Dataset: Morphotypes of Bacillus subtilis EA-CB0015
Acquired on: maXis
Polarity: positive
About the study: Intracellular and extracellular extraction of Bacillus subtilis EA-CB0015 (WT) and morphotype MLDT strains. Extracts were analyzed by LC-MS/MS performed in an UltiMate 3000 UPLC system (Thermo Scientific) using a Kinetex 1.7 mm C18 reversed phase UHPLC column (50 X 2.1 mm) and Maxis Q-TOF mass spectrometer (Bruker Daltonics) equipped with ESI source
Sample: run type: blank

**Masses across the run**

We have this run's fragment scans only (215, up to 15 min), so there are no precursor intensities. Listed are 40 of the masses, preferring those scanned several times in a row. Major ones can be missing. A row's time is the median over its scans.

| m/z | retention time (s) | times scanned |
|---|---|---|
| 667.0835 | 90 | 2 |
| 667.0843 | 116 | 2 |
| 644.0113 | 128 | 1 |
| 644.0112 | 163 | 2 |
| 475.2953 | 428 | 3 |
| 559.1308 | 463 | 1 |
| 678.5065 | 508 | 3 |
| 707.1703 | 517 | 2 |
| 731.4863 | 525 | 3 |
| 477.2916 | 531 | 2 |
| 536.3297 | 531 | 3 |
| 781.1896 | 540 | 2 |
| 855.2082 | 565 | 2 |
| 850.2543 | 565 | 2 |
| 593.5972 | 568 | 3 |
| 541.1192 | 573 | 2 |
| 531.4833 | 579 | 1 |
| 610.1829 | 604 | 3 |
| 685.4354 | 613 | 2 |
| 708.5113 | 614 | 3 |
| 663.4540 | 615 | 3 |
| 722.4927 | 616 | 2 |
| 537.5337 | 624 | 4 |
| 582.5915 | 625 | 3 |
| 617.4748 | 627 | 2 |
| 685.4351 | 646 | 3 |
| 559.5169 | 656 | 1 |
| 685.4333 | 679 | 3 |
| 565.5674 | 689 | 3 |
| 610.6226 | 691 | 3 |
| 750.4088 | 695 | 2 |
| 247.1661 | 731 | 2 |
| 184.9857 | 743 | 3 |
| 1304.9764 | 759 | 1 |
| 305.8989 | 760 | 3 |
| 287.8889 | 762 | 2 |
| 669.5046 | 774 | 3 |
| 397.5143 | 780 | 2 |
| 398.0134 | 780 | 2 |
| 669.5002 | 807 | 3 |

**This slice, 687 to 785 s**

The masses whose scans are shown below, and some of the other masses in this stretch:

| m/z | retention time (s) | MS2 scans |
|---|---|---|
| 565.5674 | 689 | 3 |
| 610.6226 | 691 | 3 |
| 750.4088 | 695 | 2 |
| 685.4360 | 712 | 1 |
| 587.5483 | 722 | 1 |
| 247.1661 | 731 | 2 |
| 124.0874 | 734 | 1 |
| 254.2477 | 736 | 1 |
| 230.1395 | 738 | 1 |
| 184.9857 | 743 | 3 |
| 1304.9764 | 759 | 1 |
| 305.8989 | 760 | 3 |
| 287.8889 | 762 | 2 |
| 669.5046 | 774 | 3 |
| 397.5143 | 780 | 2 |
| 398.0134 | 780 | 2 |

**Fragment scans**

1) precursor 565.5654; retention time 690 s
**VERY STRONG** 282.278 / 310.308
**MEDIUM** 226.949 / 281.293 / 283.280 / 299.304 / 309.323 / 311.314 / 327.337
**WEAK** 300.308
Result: Composition C36H73N2O2+; not identified further. This scan alone may not settle the call.

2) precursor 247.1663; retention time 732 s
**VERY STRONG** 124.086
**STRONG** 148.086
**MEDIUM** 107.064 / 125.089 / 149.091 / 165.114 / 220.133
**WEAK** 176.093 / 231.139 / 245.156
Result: Tentative composition C12H19N6+.
Fragment ions: 165.114 C8H13N4+; 148.086 C8H10N3+; 124.086 C6H10N3+

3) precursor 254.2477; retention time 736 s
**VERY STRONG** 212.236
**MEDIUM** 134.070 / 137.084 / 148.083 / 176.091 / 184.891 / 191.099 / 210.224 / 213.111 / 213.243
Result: Tentative composition C16H32NO+.
Fragment ions: 212.236 C14H30N+; 210.224 C14H28N+

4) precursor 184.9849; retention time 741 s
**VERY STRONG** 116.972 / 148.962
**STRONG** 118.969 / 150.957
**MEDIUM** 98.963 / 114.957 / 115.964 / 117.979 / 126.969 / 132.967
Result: Reads as inorganic or metal-containing ion.

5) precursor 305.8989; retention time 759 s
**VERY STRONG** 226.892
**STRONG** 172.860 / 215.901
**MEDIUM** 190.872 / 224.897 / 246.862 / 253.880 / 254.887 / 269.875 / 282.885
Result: Reads as inorganic or metal-containing ion. This scan alone may not settle the call.

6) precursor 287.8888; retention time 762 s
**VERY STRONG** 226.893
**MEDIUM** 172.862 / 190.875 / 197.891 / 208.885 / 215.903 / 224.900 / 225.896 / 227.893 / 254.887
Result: Reads as inorganic or metal-containing ion.

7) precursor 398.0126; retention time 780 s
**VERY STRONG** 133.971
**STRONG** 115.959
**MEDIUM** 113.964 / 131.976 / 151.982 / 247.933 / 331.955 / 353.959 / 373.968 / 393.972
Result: Reads as inorganic or metal-containing ion.

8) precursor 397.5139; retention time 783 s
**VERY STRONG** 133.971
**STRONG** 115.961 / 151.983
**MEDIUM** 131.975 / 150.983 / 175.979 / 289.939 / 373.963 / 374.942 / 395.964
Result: Reads as inorganic or metal-containing ion.

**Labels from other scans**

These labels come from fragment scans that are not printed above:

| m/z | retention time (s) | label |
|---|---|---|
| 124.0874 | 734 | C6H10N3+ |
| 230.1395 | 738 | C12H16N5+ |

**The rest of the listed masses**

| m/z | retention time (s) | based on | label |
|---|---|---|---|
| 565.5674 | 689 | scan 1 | probably C36H73N2O2+ |
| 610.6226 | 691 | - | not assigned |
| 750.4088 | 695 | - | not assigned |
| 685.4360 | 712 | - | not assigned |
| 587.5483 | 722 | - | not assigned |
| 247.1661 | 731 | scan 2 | tentatively C12H19N6+ |
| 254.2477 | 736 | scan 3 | tentatively C16H32NO+ |
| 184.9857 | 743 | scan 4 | probably an inorganic or metal-containing ion |
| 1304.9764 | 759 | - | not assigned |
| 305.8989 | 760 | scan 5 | probably an inorganic or metal-containing ion |
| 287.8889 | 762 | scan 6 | probably an inorganic or metal-containing ion |
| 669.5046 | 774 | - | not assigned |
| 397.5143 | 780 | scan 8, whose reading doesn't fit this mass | not assigned |
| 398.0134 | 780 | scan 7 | probably an inorganic or metal-containing ion |